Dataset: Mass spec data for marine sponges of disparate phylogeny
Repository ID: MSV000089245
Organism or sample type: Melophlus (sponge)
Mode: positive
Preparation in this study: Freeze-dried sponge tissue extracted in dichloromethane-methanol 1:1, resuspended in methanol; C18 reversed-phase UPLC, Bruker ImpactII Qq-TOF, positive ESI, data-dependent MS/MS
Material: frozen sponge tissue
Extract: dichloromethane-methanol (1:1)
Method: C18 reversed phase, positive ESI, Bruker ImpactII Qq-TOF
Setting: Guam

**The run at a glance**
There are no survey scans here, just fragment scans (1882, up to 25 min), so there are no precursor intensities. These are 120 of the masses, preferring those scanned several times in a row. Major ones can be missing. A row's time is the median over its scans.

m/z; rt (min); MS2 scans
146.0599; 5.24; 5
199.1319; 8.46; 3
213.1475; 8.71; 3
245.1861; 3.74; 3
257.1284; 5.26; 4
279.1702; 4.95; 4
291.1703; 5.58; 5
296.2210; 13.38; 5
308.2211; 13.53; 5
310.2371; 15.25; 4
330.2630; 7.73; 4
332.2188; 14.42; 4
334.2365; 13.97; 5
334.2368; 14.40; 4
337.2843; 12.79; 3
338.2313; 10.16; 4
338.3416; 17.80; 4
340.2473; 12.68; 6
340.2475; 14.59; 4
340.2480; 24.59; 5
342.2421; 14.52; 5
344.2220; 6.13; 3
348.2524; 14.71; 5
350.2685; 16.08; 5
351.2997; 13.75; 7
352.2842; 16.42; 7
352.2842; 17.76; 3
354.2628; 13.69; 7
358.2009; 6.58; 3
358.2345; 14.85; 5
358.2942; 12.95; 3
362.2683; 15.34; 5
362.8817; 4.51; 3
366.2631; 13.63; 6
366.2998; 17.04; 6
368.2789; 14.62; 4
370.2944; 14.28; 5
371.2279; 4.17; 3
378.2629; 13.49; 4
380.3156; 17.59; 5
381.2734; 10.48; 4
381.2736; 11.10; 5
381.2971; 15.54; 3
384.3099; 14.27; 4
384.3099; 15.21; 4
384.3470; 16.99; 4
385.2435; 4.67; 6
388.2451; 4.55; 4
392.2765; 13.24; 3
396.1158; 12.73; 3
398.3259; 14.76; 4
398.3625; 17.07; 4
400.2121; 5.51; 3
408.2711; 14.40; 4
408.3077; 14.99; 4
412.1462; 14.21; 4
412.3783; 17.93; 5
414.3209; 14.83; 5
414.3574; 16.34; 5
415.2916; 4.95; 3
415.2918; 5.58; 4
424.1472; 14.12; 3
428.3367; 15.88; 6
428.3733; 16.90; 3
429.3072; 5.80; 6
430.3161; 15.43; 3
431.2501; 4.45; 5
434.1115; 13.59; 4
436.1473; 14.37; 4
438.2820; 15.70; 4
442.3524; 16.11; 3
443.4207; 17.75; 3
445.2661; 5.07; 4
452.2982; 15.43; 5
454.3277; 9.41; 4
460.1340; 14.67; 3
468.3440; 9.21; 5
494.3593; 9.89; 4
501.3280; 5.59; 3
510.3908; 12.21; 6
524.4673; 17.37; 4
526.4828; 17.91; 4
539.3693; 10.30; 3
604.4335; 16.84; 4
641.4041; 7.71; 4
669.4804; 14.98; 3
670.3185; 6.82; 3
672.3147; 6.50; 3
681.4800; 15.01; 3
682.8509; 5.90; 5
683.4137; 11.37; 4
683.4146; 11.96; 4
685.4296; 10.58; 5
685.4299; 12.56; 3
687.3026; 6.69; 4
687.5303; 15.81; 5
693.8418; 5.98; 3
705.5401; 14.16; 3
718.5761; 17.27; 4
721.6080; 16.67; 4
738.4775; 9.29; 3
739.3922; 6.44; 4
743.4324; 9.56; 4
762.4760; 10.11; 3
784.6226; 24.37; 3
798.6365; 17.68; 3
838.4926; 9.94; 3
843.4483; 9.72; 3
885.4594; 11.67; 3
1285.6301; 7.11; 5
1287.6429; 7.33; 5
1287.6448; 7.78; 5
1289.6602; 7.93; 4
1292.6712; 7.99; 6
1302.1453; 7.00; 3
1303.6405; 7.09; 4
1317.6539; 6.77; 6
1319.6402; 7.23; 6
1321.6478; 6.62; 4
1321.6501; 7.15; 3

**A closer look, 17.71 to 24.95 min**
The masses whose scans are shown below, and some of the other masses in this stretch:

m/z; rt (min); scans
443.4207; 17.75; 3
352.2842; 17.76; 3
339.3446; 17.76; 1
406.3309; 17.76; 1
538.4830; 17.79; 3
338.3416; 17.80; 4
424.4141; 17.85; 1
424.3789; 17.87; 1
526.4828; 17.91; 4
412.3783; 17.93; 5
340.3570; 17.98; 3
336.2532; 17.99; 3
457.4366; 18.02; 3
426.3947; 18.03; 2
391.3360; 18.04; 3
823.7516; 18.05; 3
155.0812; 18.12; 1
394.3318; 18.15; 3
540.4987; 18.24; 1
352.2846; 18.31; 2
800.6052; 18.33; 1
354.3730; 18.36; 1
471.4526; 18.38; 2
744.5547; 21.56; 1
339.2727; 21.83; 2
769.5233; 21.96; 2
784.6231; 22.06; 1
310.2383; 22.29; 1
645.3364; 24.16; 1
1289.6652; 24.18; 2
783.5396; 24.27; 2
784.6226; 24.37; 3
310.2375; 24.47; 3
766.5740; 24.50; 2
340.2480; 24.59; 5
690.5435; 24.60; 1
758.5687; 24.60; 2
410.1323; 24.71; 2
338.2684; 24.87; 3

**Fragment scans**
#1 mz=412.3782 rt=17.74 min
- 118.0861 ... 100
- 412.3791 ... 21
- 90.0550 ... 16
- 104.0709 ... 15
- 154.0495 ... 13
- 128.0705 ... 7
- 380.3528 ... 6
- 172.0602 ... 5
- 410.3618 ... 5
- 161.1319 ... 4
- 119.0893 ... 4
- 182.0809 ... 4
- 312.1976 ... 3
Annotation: C25H50NO3+; most likely C25H49NO3 as [M+H]+. No structure assigned.
Peaks:
412.3791 precursor
380.3528 C24H46NO2+ (CH4O lost)
161.1319 C12H17+
128.0705 C6H10NO2+
118.0861 C5H12NO2+
104.0709 C4H10NO2+
90.0550 C3H8NO2+

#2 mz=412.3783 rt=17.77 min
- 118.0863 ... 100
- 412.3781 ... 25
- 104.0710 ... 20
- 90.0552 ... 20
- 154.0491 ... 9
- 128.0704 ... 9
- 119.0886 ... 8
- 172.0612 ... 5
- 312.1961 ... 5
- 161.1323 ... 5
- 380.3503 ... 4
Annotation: C25H50NO3+; most likely C25H49NO3 as [M+H]+. No structure assigned.
Peaks:
412.3781 precursor
380.3503 C24H46NO2+ (CH4O lost)
161.1323 C12H17+
128.0704 C6H10NO2+
118.0863 C5H12NO2+
104.0710 C4H10NO2+
90.0552 C3H8NO2+

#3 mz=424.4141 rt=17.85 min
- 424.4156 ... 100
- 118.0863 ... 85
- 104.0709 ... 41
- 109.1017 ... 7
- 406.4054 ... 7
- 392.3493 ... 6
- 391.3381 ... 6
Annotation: Composition C27H54NO2+; not identified further.
Peaks:
424.4156 precursor
406.4054 C27H52NO+ (H2O lost)
118.0863 C5H12NO2+
109.1017 C8H13+
104.0709 C4H10NO2+

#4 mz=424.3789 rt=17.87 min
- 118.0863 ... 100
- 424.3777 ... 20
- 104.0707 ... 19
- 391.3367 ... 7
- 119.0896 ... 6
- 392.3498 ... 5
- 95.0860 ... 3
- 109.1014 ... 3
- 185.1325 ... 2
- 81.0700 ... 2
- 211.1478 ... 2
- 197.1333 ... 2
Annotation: Candidate ion formulas, none certain: C26H50NO3+ 0.70. Top candidate: [M+H]+ of C26H49NO3. Assuming C26H50NO3+: assigned product ions: 392.3498 C25H46NO2+, 118.0863 C5H12NO2+, 104.0707 C4H10NO2+.

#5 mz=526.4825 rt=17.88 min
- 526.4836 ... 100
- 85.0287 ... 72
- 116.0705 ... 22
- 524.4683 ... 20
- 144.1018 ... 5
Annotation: Composition C32H64NO4+; not identified further. Likely class: Fatty Acyls.
Peaks:
526.4836 precursor
144.1018 C7H14NO2+
116.0705 C5H10NO2+
85.0287 C4H5O2+

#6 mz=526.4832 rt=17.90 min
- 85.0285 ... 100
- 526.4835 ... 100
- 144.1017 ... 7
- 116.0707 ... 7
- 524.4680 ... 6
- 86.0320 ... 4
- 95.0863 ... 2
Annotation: Composition C32H64NO4+; not identified further.
Peaks:
526.4835 precursor
144.1017 C7H14NO2+
116.0707 C5H10NO2+
85.0285 C4H5O2+

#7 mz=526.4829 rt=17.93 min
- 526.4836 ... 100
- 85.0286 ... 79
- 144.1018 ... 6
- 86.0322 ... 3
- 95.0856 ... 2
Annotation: Level 3: CAR 25:0 | C32H63NO4 | [M+H]+.
Peaks:
526.4836 precursor
144.1018 C7H14NO2+
85.0286 C4H5O2+

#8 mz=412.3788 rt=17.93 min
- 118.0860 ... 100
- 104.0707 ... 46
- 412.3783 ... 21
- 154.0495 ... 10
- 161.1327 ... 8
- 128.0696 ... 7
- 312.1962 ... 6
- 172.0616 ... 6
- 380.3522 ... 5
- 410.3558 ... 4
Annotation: C25H50NO3+; most likely C25H49NO3 as [M+H]+. No structure assigned. Likely class: Carboxylic acids and derivatives.
Peaks:
412.3783 precursor
380.3522 C24H46NO2+ (CH4O lost)
161.1327 C12H17+
128.0696 C6H10NO2+
118.0860 C5H12NO2+
104.0707 C4H10NO2+

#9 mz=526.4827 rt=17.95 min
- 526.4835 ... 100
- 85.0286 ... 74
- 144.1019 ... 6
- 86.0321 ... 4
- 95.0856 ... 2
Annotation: acylcarnitine; CAR 25:0; C32H63NO4; [M+H]+. Branching and the place of the chain on the backbone are not determined.
Peaks:
526.4835 precursor
144.1019 C7H14NO2+
85.0286 C4H5O2+

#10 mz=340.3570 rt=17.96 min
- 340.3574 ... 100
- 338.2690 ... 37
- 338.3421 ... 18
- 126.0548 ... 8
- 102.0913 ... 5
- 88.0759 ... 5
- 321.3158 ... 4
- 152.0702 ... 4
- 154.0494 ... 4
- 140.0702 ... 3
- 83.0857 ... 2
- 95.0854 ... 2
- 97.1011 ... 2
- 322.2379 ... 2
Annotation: Composition C22H46NO+; not identified further. This scan alone may not settle the call.

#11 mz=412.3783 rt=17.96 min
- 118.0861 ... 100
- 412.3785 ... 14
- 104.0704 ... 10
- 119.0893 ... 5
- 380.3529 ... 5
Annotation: C25H50NO3+; most likely C25H49NO3 as [M+H]+. No structure assigned.
Peaks:
412.3785 precursor
380.3529 C24H46NO2+ (CH4O lost)
118.0861 C5H12NO2+
104.0704 C4H10NO2+

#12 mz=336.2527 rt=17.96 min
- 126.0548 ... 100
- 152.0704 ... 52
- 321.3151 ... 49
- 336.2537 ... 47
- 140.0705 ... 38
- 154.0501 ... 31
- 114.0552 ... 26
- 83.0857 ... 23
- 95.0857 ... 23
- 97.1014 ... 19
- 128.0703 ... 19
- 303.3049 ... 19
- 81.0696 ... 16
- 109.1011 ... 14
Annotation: C20H34NO3+; most likely C20H33NO3 as [M+H]+. No structure assigned.
Peaks:
336.2537 precursor
154.0501 C7H8NO3+
152.0704 C8H10NO2+
140.0705 C7H10NO2+
128.0703 C6H10NO2+
126.0548 C6H8NO2+
114.0552 C5H8NO2+
109.1011 C8H13+
97.1014 C7H13+
95.0857 C7H11+
83.0857 C6H11+
81.0696 C6H9+

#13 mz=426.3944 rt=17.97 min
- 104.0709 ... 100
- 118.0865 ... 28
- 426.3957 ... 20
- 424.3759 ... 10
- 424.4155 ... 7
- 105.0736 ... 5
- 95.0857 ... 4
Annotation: Best ion formula, uncertain: C26H52NO3+.
Peaks:
426.3957 precursor
118.0865 C5H12NO2+
104.0709 C4H10NO2+

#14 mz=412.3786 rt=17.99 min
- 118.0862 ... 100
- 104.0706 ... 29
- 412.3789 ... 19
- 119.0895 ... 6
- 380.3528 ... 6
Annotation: C25H50NO3+; most likely C25H49NO3 as [M+H]+. No structure assigned. Likely class: Carboxylic acids and derivatives.
Peaks:
412.3789 precursor
380.3528 C24H46NO2+ (CH4O lost)
118.0862 C5H12NO2+
104.0706 C4H10NO2+

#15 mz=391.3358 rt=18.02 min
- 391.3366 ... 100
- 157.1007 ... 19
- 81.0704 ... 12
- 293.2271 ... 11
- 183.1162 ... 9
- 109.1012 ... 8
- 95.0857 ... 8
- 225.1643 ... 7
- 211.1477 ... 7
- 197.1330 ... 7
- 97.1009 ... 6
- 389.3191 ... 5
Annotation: Composition C29H43+; not identified further.
Peaks:
391.3366 precursor
293.2271 C22H29+ (C7H14 lost)
225.1643 C17H21+
211.1477 C16H19+
197.1330 C15H17+
183.1162 C14H15+
157.1007 C12H13+
109.1012 C8H13+
97.1009 C7H13+
95.0857 C7H11+
81.0704 C6H9+

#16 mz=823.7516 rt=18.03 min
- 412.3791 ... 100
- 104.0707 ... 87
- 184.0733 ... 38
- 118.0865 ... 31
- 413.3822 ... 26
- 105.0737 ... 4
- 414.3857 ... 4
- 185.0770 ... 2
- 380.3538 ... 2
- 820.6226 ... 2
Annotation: The ion at 412.3791 would be the monomer if this is a proton-bound dimer. By mass alone: 118.0865 C5H12NO2+, 104.0707 C4H10NO2+.

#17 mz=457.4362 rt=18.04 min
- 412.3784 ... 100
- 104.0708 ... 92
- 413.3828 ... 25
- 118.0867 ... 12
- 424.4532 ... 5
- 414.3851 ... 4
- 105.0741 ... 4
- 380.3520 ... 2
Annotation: Neutral losses: C2H7N to 412.3784. Candidate ion formulas, none certain: C27H57N2O3+ 0.64. Top candidate: [M+H]+ of C27H56N2O3. Assuming C27H57N2O3+: assigned product ions: 412.3784 C25H50NO3+, 118.0867 C5H12NO2+, 104.0708 C4H10NO2+.

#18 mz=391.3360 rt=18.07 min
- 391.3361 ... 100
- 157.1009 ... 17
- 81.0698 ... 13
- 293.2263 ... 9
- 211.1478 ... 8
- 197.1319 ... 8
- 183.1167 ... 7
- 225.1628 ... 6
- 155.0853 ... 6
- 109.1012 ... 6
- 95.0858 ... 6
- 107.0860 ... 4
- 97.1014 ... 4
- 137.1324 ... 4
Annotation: Best ion formula, uncertain: C29H43+.
Peaks:
391.3361 precursor
293.2263 C22H29+ (C7H14 lost)
225.1628 C17H21+
211.1478 C16H19+
197.1319 C15H17+
183.1167 C14H15+
157.1009 C12H13+
155.0853 C12H11+
137.1324 C10H17+
109.1012 C8H13+
107.0860 C8H11+
97.1014 C7H13+
95.0858 C7H11+
81.0698 C6H9+

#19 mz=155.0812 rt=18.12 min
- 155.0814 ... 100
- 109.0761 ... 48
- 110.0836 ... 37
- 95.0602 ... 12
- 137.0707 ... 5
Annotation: Composition C7H11N2O2+; not identified further.
Peaks:
155.0814 precursor
137.0707 C7H9N2O+ (H2O lost)
109.0761 C6H9N2+ (CH2O2 lost)
95.0602 C5H7N2+ (C2H4O2 lost)

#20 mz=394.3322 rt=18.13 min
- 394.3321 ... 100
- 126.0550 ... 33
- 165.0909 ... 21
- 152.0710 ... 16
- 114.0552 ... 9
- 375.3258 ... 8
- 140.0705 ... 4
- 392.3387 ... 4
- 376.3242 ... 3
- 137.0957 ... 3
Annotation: Best ion formula, uncertain: C24H44NO3+.
Peaks:
394.3321 precursor
165.0909 C10H13O2+
152.0710 C8H10NO2+
140.0705 C7H10NO2+
137.0957 C9H13O+
126.0550 C6H8NO2+
114.0552 C5H8NO2+

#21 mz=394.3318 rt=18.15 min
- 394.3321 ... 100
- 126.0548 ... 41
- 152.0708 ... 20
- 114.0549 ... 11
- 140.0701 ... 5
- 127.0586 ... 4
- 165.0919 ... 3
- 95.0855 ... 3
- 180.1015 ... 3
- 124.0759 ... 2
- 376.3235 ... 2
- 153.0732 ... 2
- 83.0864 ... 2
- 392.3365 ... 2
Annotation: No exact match. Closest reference: a known compound, CCCCCCCCCCCCCC(=O)c1c(O)c(C)n(C)c1O ([M+H]+ 338.2690), shifted by +56.0626 (+C4H8). Ion C24H44NO3+, neutral C24H43NO3. Most simply C4H8 more (longer chain), position undetermined. The formula is firmer than the structure.
Peaks:
394.3321 precursor
180.1015 C10H14NO2+
152.0708 C8H10NO2+
140.0701 C7H10NO2+
126.0548 C6H8NO2+
124.0759 C7H10NO+
114.0549 C5H8NO2+
95.0855 C7H11+
83.0864 C6H11+

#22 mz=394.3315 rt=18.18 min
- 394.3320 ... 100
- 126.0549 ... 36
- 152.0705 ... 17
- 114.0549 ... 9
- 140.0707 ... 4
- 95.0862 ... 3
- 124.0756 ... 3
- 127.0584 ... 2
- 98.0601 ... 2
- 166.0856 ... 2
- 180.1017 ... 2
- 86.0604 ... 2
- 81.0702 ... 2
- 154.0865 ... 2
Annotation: C24H44NO3+; most likely C24H43NO3 as [M+H]+. No structure assigned.
Peaks:
394.3320 precursor
180.1017 C10H14NO2+
166.0856 C9H12NO2+
154.0865 C8H12NO2+
152.0705 C8H10NO2+
140.0707 C7H10NO2+
126.0549 C6H8NO2+
124.0756 C7H10NO+
114.0549 C5H8NO2+
98.0601 C5H8NO+
95.0862 C7H11+
86.0604 C4H8NO+
81.0702 C6H9+
Ranked candidates for C24H43NO3 [M+H]+:
CCC(C)CC(C)CCCCCCCCCCCC(O)=C1C(=O)CN(C)C1=O (10%)
1-(2-hydroxyethyl)-3-octadec-1-enylpyrrole-2,5-diol, CCCCCCCCCCCCCCCCC=Cc1cc(O)n(CCO)c1O (10%)
CC(C)CCC(C)CCCCCCCCCCCC(O)=C1C(=O)CN(C)C1=O (3%)
other (77%)

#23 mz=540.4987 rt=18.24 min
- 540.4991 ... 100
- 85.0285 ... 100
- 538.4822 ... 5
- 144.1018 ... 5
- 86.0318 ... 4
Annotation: Composition C33H66NO4+; not identified further. Likely class: Fatty Acyls.
Peaks:
540.4991 precursor
144.1018 C7H14NO2+
85.0285 C4H5O2+

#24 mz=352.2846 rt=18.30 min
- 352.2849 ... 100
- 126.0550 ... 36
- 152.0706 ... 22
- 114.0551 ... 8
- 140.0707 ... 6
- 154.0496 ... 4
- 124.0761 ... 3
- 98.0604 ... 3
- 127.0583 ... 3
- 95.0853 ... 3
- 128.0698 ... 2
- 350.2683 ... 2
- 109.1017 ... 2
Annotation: Level 3: related to the [M+H]+ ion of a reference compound, CCCCCCCCCCCCCC(=O)c1c(O)c(C)n(C)c1O, with +CH2 (+14.0157 Da). So [M+H]+ of C21H37NO3. Likely change: one more CH2 (methylated form or homolog). The formula is firmer than the structure.
Peaks:
352.2849 precursor
154.0496 C7H8NO3+
152.0706 C8H10NO2+
140.0707 C7H10NO2+
128.0698 C6H10NO2+
126.0550 C6H8NO2+
124.0761 C7H10NO+
114.0551 C5H8NO2+
109.1017 C8H13+
98.0604 C5H8NO+
95.0853 C7H11+

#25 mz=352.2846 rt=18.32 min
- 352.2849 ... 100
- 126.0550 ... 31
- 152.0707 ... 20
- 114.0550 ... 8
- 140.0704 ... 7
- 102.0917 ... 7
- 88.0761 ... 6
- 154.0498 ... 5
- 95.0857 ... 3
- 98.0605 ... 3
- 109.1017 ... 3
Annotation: C21H38NO3+; most likely C21H37NO3 as [M+H]+. No structure assigned.
Peaks:
352.2849 precursor
154.0498 C7H8NO3+
152.0707 C8H10NO2+
140.0704 C7H10NO2+
126.0550 C6H8NO2+
114.0550 C5H8NO2+
109.1017 C8H13+
102.0917 C5H12NO+
98.0605 C5H8NO+
95.0857 C7H11+
88.0761 C4H10NO+

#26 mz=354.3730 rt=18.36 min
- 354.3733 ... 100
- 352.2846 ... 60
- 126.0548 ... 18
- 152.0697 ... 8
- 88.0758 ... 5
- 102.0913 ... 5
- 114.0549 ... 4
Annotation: By mass alone: 114.0549 C5H8NO2+, 88.0758 C4H10NO+.

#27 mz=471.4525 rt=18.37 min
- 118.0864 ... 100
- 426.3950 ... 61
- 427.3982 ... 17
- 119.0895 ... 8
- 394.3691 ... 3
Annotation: Neutral losses: C2H7N to 426.3950. By mass alone: 118.0864 C5H12NO2+. Candidate ion formulas, none certain: C28H59N2O3+ 0.17.

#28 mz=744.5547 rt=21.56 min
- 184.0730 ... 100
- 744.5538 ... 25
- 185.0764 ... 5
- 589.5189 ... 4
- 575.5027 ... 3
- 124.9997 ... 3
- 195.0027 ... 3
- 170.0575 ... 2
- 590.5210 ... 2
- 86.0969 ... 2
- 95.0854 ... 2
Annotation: Composition C41H79NO8P+; not identified further. Likely class: Glycerophospholipids.
Peaks:
744.5538 precursor
589.5189 C38H69O4+
184.0730 C5H15NO4P+

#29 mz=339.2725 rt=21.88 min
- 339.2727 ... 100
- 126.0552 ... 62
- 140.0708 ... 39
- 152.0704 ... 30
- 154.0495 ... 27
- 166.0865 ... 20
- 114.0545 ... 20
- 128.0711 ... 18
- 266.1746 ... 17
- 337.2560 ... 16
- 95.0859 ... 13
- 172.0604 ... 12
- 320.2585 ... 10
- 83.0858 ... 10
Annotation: By mass alone: 128.0711 C6H10NO2+, 126.0552 C6H8NO2+, 114.0545 C5H8NO2+, 95.0859 C7H11+, 83.0858 C6H11+.

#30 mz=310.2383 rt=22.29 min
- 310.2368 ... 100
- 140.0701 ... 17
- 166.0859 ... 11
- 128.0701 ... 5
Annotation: Tentatively CCCCCCCCCCCC(=O)c1c(O)c(C)n(C)c1O or a related isomer (C18H31NO3, [M+H]+).
Peaks:
310.2368 precursor
166.0859 C9H12NO2+
140.0701 C7H10NO2+
128.0701 C6H10NO2+
Ranked candidates for C18H31NO3 [M+H]+:
CCCCCCCCCCCC(=O)c1c(O)c(C)n(C)c1O (42%)
2-dodecanimidoyl-3,4-dihydroxycyclohex-2-en-1-one, CCCCCCCCCCCC(=N)C1=C(O)C(O)CCC1=O (3%)
other (55%)

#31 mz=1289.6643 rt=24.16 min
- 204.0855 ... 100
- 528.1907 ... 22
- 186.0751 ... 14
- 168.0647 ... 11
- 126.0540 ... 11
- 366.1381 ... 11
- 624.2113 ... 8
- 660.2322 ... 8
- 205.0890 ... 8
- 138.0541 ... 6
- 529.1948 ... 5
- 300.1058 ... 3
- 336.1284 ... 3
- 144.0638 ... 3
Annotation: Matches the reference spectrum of Sarasinoside A1. Formula C62H100N2O26, ion [M+H]+, structure OCC1OC(OC2COC(OC3CCC4(C)C5=C(CCC4C3(C)C)C3CCC(C(C)CC(=O)C=C(C)C)C3(C)CC5)C(OC3OC(COC4OC(CO)C(O)C(O)C4OC4OC(CO)C(O)C(O)C4O)C(O)C(O)C3NC(C)=O)C2O)C(NC(C)=O)C(O)C1O. Isomers are not excluded.
Peaks:
366.1381 C14H24NO10+
336.1284 C13H22NO9+
300.1058 C13H18NO7+
204.0855 C8H14NO5+
186.0751 C8H12NO4+
168.0647 C8H10NO3+
138.0541 C7H8NO2+
126.0540 C6H8NO2+

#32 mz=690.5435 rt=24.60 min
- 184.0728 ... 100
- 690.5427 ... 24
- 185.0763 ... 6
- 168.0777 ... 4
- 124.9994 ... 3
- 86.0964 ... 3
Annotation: [M+H]+ of PC O-30:1, C38H76NO7P (rule-based lipid annotation).
Peaks:
690.5427 precursor
184.0728 C5H15NO4P+
168.0777 C5H15NO3P+

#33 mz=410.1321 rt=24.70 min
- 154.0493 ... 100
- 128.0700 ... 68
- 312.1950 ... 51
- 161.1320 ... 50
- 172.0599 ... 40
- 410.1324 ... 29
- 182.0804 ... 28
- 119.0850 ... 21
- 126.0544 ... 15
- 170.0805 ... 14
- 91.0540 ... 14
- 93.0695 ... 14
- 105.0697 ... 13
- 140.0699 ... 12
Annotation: By mass alone: 161.1320 C12H17+, 119.0850 C9H11+, 105.0697 C8H9+, 93.0695 C7H9+, 91.0540 C7H7+.

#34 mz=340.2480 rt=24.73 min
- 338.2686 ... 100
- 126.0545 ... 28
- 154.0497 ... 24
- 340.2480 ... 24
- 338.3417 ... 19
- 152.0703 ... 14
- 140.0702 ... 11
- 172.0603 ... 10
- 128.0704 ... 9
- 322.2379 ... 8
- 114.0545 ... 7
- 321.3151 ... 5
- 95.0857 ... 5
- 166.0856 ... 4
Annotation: Best ion formula, uncertain: C19H34NO4+.

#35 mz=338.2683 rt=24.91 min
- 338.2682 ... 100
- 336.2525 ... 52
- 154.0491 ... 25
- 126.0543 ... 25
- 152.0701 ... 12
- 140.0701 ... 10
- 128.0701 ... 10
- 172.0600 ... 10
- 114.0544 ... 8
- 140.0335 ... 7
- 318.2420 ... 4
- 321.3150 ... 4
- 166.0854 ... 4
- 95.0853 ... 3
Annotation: Composition C20H36NO3+; not identified further.
Peaks:
338.2682 precursor
166.0854 C9H12NO2+
154.0491 C7H8NO3+
152.0701 C8H10NO2+
140.0701 C7H10NO2+
140.0335 C6H6NO3+
128.0701 C6H10NO2+
126.0543 C6H8NO2+
114.0544 C5H8NO2+
95.0853 C7H11+

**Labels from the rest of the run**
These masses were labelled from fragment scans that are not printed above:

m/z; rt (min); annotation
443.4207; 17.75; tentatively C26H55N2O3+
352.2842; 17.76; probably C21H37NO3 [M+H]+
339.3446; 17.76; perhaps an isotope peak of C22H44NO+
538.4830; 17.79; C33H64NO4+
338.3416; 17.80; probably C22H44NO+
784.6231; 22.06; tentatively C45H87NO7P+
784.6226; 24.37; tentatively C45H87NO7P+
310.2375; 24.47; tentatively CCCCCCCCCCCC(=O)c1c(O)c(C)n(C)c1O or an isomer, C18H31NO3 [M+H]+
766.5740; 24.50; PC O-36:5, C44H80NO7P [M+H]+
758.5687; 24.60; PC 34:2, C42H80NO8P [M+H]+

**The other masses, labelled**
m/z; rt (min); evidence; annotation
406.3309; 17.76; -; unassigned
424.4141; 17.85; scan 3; C27H54NO2+
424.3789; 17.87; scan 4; unassigned
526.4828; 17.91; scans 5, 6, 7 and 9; CAR 25:0, C32H63NO4 [M+H]+
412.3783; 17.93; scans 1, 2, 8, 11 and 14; probably C25H49NO3 [M+H]+
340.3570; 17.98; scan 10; probably C22H46NO+
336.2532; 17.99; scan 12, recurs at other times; probably C20H33NO3 [M+H]+ (perhaps background, or a peak's tail)
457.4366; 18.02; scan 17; unassigned
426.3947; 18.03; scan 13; tentatively C26H52NO3+
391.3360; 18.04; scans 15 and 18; C29H43+
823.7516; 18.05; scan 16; unassigned
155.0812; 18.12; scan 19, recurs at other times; C7H11N2O2+ (perhaps background, or a peak's tail)
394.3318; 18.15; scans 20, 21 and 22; probably C24H43NO3 [M+H]+
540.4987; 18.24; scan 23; C33H66NO4+
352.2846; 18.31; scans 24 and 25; probably C21H37NO3 [M+H]+
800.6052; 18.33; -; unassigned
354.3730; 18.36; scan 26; unassigned
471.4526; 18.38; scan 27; unassigned
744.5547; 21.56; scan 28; C41H79NO8P+
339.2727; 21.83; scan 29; unassigned
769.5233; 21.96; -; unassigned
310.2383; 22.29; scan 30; tentatively CCCCCCCCCCCC(=O)c1c(O)c(C)n(C)c1O or an isomer, C18H31NO3 [M+H]+
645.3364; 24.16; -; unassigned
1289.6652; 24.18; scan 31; putatively Sarasinoside A1 or an isomer, C62H100N2O26 [M+H]+
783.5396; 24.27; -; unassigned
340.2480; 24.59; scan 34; tentatively C19H34NO4+
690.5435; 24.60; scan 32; PC O-30:1, C38H76NO7P [M+H]+
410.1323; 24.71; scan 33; unassigned
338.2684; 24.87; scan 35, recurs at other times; C20H36NO3+ (perhaps background, or a peak's tail)